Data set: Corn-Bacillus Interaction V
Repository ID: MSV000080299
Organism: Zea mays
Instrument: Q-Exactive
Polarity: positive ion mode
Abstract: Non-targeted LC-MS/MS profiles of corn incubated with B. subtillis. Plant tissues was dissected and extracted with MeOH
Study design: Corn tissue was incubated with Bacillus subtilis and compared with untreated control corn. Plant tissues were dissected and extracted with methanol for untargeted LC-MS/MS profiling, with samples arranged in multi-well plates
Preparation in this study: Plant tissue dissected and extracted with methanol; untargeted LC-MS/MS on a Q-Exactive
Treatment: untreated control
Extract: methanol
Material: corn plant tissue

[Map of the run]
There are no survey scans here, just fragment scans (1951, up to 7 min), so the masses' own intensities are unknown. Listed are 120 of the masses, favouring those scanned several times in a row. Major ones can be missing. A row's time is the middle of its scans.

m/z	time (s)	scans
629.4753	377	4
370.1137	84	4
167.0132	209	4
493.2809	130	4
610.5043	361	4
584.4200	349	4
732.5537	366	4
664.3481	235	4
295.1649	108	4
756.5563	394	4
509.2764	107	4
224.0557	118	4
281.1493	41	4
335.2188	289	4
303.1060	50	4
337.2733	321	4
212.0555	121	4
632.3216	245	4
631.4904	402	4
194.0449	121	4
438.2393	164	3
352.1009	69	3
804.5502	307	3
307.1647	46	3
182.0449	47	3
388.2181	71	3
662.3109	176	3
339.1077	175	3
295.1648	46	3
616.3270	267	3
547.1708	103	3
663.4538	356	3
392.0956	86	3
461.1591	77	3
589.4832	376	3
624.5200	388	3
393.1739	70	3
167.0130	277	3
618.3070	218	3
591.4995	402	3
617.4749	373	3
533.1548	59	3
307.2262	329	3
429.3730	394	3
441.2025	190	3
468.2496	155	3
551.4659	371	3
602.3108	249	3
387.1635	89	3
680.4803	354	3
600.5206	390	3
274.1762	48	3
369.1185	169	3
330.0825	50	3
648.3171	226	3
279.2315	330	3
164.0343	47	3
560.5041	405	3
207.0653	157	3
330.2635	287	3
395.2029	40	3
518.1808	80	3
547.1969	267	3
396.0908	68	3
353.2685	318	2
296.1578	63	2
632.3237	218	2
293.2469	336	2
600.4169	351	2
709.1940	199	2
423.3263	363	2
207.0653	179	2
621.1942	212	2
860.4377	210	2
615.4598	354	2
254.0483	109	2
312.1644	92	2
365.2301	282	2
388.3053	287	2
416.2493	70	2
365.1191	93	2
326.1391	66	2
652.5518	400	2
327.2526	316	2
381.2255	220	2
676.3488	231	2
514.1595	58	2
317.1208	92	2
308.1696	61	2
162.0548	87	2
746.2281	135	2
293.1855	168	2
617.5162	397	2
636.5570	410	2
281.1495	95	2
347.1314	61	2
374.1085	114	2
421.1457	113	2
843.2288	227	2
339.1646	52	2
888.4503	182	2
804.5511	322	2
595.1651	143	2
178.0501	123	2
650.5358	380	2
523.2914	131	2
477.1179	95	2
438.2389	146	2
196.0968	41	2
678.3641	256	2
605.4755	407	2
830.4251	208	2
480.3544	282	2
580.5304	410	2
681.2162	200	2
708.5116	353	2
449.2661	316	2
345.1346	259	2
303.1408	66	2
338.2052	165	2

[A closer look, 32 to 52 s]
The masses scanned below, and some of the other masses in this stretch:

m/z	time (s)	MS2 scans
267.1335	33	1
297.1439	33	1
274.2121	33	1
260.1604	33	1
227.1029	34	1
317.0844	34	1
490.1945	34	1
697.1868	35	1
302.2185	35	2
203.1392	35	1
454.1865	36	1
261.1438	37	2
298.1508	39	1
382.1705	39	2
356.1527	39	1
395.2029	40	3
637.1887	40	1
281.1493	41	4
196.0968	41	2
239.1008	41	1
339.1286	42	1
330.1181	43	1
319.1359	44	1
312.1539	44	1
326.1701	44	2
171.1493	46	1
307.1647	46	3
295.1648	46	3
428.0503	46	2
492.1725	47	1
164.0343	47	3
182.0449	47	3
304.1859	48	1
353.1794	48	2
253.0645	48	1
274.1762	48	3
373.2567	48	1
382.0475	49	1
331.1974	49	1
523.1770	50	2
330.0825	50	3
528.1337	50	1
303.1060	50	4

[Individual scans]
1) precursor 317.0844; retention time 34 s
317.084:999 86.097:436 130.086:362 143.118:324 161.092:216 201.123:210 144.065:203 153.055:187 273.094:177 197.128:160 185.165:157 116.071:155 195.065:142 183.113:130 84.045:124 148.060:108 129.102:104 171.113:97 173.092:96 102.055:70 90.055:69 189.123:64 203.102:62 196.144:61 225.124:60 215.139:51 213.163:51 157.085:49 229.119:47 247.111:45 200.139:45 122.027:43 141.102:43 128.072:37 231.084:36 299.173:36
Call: Losses from the precursor: CO2 to 273.094. By mass alone: 161.092 C6H13N2O3+, 144.065 C6H10NO3+, 116.071 C5H10NO2+, 102.055 C4H8NO2+, 90.055 C3H8NO2+, 86.097 C5H12N+, 84.045 C4H6NO+. Commonly read as 86.097 (leucine or isoleucine immonium), 84.045 (glutamate or glutamine fragment), though other structures fit. Formula: undetermined. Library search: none.

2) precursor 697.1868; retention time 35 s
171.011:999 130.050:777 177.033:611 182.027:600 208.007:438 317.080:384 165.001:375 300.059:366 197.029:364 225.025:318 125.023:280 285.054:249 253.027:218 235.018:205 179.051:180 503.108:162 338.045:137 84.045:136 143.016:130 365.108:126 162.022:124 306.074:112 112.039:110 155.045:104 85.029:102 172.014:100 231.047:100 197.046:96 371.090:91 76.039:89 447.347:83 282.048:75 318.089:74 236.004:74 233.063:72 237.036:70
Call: By mass alone: 155.045 C6H7N2O3+, 130.050 C5H8NO3+, 112.039 C5H6NO2+, 85.029 C4H5O2+, 84.045 C4H6NO+, 76.039 C2H6NO2+. Formula: undetermined. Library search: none.

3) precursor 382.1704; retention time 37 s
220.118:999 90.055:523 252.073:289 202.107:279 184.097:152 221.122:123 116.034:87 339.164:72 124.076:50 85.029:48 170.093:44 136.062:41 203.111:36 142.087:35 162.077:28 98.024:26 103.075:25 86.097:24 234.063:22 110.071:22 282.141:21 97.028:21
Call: [M+H]+ of C15H27NO10; a weak lead is CC(C)(COC1OC(CO)C(O)C(O)C1O)C(O)C(=O)NCCC(=O)O or something close to it. Class: Fatty Acyls.
Ranked candidates for C15H27NO10 [M+H]+:
- CC(C)(COC1OC(CO)C(O)C(O)C1O)C(O)C(=O)NCCC(=O)O, p=0.23
- something else, p=0.77
Fragment ions:
- 85.029 C4H5O2+
- 90.055 C3H8NO2+
- 116.034 C4H6NO3+
- 124.076 C7H10NO+
- 184.097 C9H14NO3+
- 202.107 C9H16NO4+
- 220.118 C9H18NO5+
- 252.073 C8H14NO8+
- 339.164 C14H27O9+

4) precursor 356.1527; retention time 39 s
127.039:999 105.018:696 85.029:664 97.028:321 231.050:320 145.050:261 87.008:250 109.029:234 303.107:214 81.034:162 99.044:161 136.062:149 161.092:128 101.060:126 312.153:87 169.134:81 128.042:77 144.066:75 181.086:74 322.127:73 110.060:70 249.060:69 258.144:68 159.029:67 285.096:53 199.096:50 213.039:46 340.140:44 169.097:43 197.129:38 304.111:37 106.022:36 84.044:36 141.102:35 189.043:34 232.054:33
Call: Likely formula C13H22O10 ([M+NH4]+, ion C13H26NO10+).
Fragment ions:
- 81.034 C5H5O+
- 85.029 C4H5O2+
- 87.008 C3H3O3+
- 97.028 C5H5O2+
- 99.044 C5H7O2+
- 101.060 C5H9O2+
- 105.018 C3H5O4+
- 109.029 C6H5O2+
- 127.039 C6H7O3+
- 145.050 C6H9O4+
- 159.029 C6H7O5+
- 181.086 C10H13O3+
- 199.096 C10H15O4+
- 285.096 C13H17O7+
- 303.107 C13H19O8+

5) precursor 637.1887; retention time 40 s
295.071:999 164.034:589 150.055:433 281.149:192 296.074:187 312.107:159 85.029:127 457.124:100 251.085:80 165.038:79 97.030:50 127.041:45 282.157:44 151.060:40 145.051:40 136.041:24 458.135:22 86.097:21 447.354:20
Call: Losses from the precursor: C6H12O6 to 457.124. By mass alone: 85.029 C4H5O2+. Formula: undetermined. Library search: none.

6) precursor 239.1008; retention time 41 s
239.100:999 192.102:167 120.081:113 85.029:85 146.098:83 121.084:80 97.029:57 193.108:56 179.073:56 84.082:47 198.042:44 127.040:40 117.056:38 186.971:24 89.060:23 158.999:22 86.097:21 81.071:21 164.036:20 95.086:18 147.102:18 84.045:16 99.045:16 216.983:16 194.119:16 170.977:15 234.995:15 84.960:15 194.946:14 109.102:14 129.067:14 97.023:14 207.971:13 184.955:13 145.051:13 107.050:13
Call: Tentative composition C9H16N2NaO4+. Another ion of the same compound would help confirm this.

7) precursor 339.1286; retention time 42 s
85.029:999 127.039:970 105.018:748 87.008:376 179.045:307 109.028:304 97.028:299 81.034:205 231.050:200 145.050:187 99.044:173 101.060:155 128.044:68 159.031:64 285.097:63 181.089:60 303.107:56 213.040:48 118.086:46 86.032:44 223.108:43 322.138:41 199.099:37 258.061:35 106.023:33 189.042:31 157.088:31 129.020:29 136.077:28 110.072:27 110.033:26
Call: Appears at about the same time as scan 4, and together they fit one molecule, C13H22O10, as [M+NH4]+ there and [M+H]+ here. That would make the ion C13H23O10+.
Fragment ions:
- 81.034 C5H5O+
- 85.029 C4H5O2+
- 87.008 C3H3O3+
- 97.028 C5H5O2+
- 99.044 C5H7O2+
- 101.060 C5H9O2+
- 105.018 C3H5O4+
- 109.028 C6H5O2+
- 127.039 C6H7O3+
- 145.050 C6H9O4+
- 285.097 C13H17O7+
- 303.107 C13H19O8+

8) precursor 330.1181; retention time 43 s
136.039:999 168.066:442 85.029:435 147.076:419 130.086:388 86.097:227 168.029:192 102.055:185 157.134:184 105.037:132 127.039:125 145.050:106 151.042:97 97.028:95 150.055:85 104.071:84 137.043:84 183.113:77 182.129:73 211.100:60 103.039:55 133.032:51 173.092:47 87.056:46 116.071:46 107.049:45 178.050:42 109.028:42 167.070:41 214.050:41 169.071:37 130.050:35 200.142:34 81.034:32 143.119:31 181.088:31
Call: Likely formula C14H19NO8 ([M+H]+, ion C14H20NO8+).
Ranked candidates for C14H19NO8 [M+H]+:
- COC(=O)c1cccc(OC2OC(CO)C(O)C(O)C2O)c1N (in silico), p=0.07
- COC(=O)c1cc(N)ccc1OC1OC(CO)C(O)C(O)C1O, p=0.05
- something else, p=0.88
Fragment ions:
- 85.029 C4H5O2+
- 86.097 C5H12N+
- 97.028 C5H5O2+
- 102.055 C4H8NO2+
- 103.039 C4H7O3+
- 104.071 C4H10NO2+
- 107.049 C7H7O+
- 109.028 C6H5O2+
- 116.071 C5H10NO2+
- 127.039 C6H7O3+
- 130.086 C6H12NO2+
- 136.039 C7H6NO2+
- 145.050 C6H9O4+
- 150.055 C8H8NO2+
- 167.070 C9H11O3+
- 168.029 C7H6NO4+
- 168.066 C8H10NO3+
- 178.050 C9H8NO3+
- 214.050 C12H8NO3+

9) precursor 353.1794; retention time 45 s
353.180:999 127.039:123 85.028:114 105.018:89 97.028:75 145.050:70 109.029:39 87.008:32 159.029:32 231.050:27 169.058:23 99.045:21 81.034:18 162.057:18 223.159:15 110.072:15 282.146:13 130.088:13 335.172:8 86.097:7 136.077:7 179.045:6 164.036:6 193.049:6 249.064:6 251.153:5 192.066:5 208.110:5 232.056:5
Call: Likely formula C14H26N4O5 ([M+Na]+, ion C14H26N4NaO5+). Another ion of the same compound would help confirm this.
Fragment ions:
- 81.034 C5H5O+
- 85.028 C4H5O2+
- 86.097 C5H12N+
- 87.008 C3H3O3+
- 97.028 C5H5O2+
- 99.045 C5H7O2+
- 105.018 C3H5O4+
- 109.029 C6H5O2+
- 127.039 C6H7O3+
- 136.077 C8H10NO+
- 145.050 C6H9O4+
- 169.058 C5H10N2NaO3+
- 179.045 C8H7N2O3+
- 192.066 C10H10NO3+
- 282.146 C13H20N3O4+
- 353.180 C14H26N4NaO5+ precursor

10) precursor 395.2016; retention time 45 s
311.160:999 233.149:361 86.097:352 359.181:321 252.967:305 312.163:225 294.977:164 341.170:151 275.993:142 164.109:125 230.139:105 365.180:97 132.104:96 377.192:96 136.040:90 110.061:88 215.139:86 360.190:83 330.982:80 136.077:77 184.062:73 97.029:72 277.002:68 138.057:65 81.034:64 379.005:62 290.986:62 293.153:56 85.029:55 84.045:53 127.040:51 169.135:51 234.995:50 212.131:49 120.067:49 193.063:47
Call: Likely formula C16H30N2O9 ([M+H]+, ion C16H31N2O9+). A better scan would help confirm this.
Fragment ions:
- 81.034 C5H5O+
- 84.045 C4H6NO+
- 85.029 C4H5O2+
- 86.097 C5H12N+
- 97.029 C5H5O2+
- 120.067 C4H10NO3+
- 136.040 C7H6NO2+
- 215.139 C10H19N2O3+
- 230.139 C11H20NO4+
- 233.149 C10H21N2O4+
- 311.160 C15H23N2O5+
- 341.170 C16H25N2O6+
- 359.181 C16H27N2O7+
- 377.192 C16H29N2O8+

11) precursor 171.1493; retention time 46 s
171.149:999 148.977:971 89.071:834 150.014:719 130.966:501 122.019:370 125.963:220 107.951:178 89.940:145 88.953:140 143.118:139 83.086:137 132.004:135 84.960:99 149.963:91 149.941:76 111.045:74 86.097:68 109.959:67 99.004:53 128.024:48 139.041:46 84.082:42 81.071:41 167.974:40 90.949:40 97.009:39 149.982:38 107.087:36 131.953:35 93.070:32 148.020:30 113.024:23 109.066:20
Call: Tentative composition C9H19N2O+. This spectrum alone may not be enough to confirm it. Much of the strong signal is not assigned to this ion.

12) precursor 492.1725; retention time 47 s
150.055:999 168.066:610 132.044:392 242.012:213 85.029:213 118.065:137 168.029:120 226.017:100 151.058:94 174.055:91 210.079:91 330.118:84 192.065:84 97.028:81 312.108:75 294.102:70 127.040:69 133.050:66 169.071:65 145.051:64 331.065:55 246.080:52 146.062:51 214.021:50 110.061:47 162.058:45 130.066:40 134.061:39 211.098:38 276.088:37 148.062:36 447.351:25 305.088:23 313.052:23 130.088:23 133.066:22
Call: Likely formula C20H29NO13 ([M+H]+, ion C20H30NO13+).
Fragment ions:
- 85.029 C4H5O2+
- 97.028 C5H5O2+
- 118.065 C8H8N+
- 132.044 C8H6NO+
- 150.055 C8H8NO2+
- 168.029 C7H6NO4+
- 168.066 C8H10NO3+
- 174.055 C10H8NO2+
- 192.065 C10H10NO3+
- 214.021 C4H8NO9+
- 312.108 C14H18NO7+
- 330.118 C14H20NO8+
- 331.065 C13H15O10+

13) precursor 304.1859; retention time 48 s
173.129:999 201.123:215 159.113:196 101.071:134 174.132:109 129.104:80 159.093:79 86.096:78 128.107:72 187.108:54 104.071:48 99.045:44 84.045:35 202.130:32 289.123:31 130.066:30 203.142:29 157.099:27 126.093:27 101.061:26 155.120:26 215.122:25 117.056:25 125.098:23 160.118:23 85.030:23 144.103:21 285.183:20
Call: Likely formula C13H25N3O5 ([M+H]+, ion C13H26N3O5+).
Fragment ions:
- 86.096 C5H12N+
- 101.071 C4H9N2O+
- 104.071 C4H10NO2+
- 128.107 C7H14NO+
- 159.093 C10H11N2+
- 159.113 C7H15N2O2+
- 173.129 C8H17N2O2+
- 187.108 C8H15N2O3+
- 201.123 C9H17N2O3+

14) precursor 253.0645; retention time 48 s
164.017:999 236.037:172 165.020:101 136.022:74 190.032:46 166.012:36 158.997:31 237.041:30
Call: Tentative composition C11H13N2O3S+. Class: Carboxylic acids and derivatives.
Fragment ions:
- 136.022 C7H6NS+
- 164.017 C8H6NOS+
- 190.032 C10H8NOS+
- 236.037 C11H10NO3S+

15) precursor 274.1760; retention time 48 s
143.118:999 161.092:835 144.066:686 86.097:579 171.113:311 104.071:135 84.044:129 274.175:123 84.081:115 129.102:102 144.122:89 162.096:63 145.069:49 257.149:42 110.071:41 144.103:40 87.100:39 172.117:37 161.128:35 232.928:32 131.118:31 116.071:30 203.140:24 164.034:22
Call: Likely formula C12H23N3O4 ([M+H]+, ion C12H24N3O4+).
Fragment ions:
- 84.044 C4H6NO+
- 84.081 C5H10N+
- 86.097 C5H12N+
- 104.071 C4H10NO2+
- 110.071 C5H8N3+
- 129.102 C6H13N2O+
- 143.118 C7H15N2O+
- 144.066 C6H10NO3+
- 144.103 C7H14NO2+
- 161.092 C6H13N2O3+
- 171.113 C8H15N2O2+
- 257.149 C12H21N2O4+
- 274.175 C12H24N3O4+ precursor

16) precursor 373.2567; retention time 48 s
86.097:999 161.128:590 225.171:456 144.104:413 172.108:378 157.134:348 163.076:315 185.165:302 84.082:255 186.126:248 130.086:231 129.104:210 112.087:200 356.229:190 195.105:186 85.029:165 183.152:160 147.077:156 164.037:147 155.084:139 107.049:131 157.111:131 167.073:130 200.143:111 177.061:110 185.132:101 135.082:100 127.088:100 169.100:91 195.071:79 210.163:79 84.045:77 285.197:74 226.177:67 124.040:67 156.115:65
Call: Losses from the precursor: NH3 to 356.229. By mass alone: 124.040 C6H6NO2+, 86.097 C5H12N+, 85.029 C4H5O2+, 84.082 C5H10N+, 84.045 C4H6NO+. Commonly read as 86.097 (leucine or isoleucine immonium), 84.082 (lysine or pipecolate immonium), though other structures fit. Candidate ion formulas, none certain: C19H34N4NaO2+ 0.08. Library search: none.

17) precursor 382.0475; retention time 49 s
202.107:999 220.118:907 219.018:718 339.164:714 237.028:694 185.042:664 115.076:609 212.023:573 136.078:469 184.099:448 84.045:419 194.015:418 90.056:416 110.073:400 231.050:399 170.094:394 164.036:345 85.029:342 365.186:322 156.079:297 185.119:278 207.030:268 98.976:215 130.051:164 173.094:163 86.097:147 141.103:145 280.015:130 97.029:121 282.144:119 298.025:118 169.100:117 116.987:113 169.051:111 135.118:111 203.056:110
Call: By mass alone: 135.118 C10H15+, 115.076 C6H11O2+, 97.029 C5H5O2+, 90.056 C3H8NO2+, 86.097 C5H12N+, 85.029 C4H5O2+, 84.045 C4H6NO+. Commonly read as 84.045 (glutamate or glutamine fragment), though other structures fit. Formula: undetermined. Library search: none.

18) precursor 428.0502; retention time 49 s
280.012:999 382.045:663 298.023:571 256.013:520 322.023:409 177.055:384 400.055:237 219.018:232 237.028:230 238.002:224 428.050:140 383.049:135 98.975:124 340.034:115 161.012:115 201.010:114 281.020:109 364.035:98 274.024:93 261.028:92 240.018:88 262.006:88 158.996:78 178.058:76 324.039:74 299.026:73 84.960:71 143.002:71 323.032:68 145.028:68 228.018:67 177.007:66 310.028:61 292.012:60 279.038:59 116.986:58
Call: Reads as metal adduct ion.

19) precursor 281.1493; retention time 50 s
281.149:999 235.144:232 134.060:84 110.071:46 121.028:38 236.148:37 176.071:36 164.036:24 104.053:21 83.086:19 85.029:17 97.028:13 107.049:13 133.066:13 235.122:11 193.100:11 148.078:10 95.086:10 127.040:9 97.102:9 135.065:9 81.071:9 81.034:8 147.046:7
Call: Tentative composition C14H21N2O4+. Class: Carboxylic acids and derivatives.
Ranked candidates for C14H20N2O4 [M+H]+:
- CCC(C)C(N=Cc1c(CO)cnc(C)c1O)C(=O)O, p=0.17
- Val-Tyr, CC(C)C(N)C(=O)NC(Cc1ccc(O)cc1)C(=O)O, p=0.03
- something else, p=0.80
Fragment ions:
- 83.086 C6H11+
- 85.029 C4H5O2+
- 95.086 C7H11+
- 97.028 C5H5O2+
- 107.049 C7H7O+
- 121.028 C7H5O2+
- 134.060 C8H8NO+
- 176.071 C10H10NO2+
- 235.144 C13H19N2O2+
- 281.149 C14H21N2O4+ precursor

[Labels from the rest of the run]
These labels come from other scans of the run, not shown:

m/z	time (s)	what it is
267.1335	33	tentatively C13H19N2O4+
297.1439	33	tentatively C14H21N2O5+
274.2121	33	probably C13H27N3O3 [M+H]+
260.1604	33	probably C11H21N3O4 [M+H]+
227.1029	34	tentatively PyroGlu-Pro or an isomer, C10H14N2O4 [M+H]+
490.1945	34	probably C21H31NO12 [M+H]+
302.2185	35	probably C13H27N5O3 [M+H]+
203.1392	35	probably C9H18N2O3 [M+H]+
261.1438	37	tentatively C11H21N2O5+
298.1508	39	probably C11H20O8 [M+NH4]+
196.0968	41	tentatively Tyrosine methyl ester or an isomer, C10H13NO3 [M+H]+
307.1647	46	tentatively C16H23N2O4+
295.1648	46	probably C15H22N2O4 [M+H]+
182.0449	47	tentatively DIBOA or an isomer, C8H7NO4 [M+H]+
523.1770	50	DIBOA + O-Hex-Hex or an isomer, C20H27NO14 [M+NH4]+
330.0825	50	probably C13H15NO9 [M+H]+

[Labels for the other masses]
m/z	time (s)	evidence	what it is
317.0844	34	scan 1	no label
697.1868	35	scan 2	no label
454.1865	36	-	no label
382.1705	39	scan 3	tentatively CC(C)(COC1OC(CO)C(O)C(O)C1O)C(O)C(=O)NCCC(=O)O or an isomer, C15H27NO10 [M+H]+
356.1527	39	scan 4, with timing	probably [M+NH4]+ of the molecule that gives 339.1286 (C13H22O10)
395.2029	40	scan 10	probably C16H30N2O9 [M+H]+
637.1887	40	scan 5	no label
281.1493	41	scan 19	tentatively C14H21N2O4+
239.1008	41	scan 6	tentatively C9H16N2NaO4+
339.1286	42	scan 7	probably C13H22O10 [M+H]+
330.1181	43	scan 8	probably C14H19NO8 [M+H]+
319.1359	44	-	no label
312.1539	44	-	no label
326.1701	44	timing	probably [M+Na]+ of the molecule that gives 304.1859 (C13H25N3O5)
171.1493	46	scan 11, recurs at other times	tentatively C9H19N2O+ (the spectrum may be mixed) (perhaps background, or a peak's tail)
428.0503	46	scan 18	probably a metal adduct ion
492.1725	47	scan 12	probably C20H29NO13 [M+H]+
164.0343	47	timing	probably [M+H-H2O]+ of the molecule that gives 182.0449 (tentatively DIBOA or an isomer)
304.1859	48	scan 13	probably C13H25N3O5 [M+H]+
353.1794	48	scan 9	probably C14H26N4O5 [M+Na]+
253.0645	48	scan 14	tentatively C11H13N2O3S+
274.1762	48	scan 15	probably C12H23N3O4 [M+H]+
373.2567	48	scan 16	no label
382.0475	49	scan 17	no label
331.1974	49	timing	probably [M+H]+ of the molecule that gives 353.1794 (C14H26N4O5)
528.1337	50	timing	probably [M+Na]+ of the molecule that gives 523.1770 (DIBOA + O-Hex-Hex or an isomer)
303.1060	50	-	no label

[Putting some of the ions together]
- At 42 s, 2 masses probably come from one molecule, C13H22O10: 339.1286 [M+H]+ and 356.1527 [M+NH4]+.
- At 47 s, 2 masses probably come from one molecule, tentatively DIBOA or an isomer (C8H7NO4): 182.0449 [M+H]+ and 164.0343 [M+H-H2O]+.
- At 48 s, 2 masses probably come from one molecule, C13H25N3O5: 304.1859 [M+H]+ and 326.1701 [M+Na]+.
- At 48 s, 2 masses probably come from one molecule, C14H26N4O5: 353.1794 [M+Na]+ and 331.1974 [M+H]+.
- At 50 s, 2 masses probably come from one molecule, DIBOA + O-Hex-Hex or an isomer (C20H27NO14): 523.1770 [M+NH4]+ and 528.1337 [M+Na]+.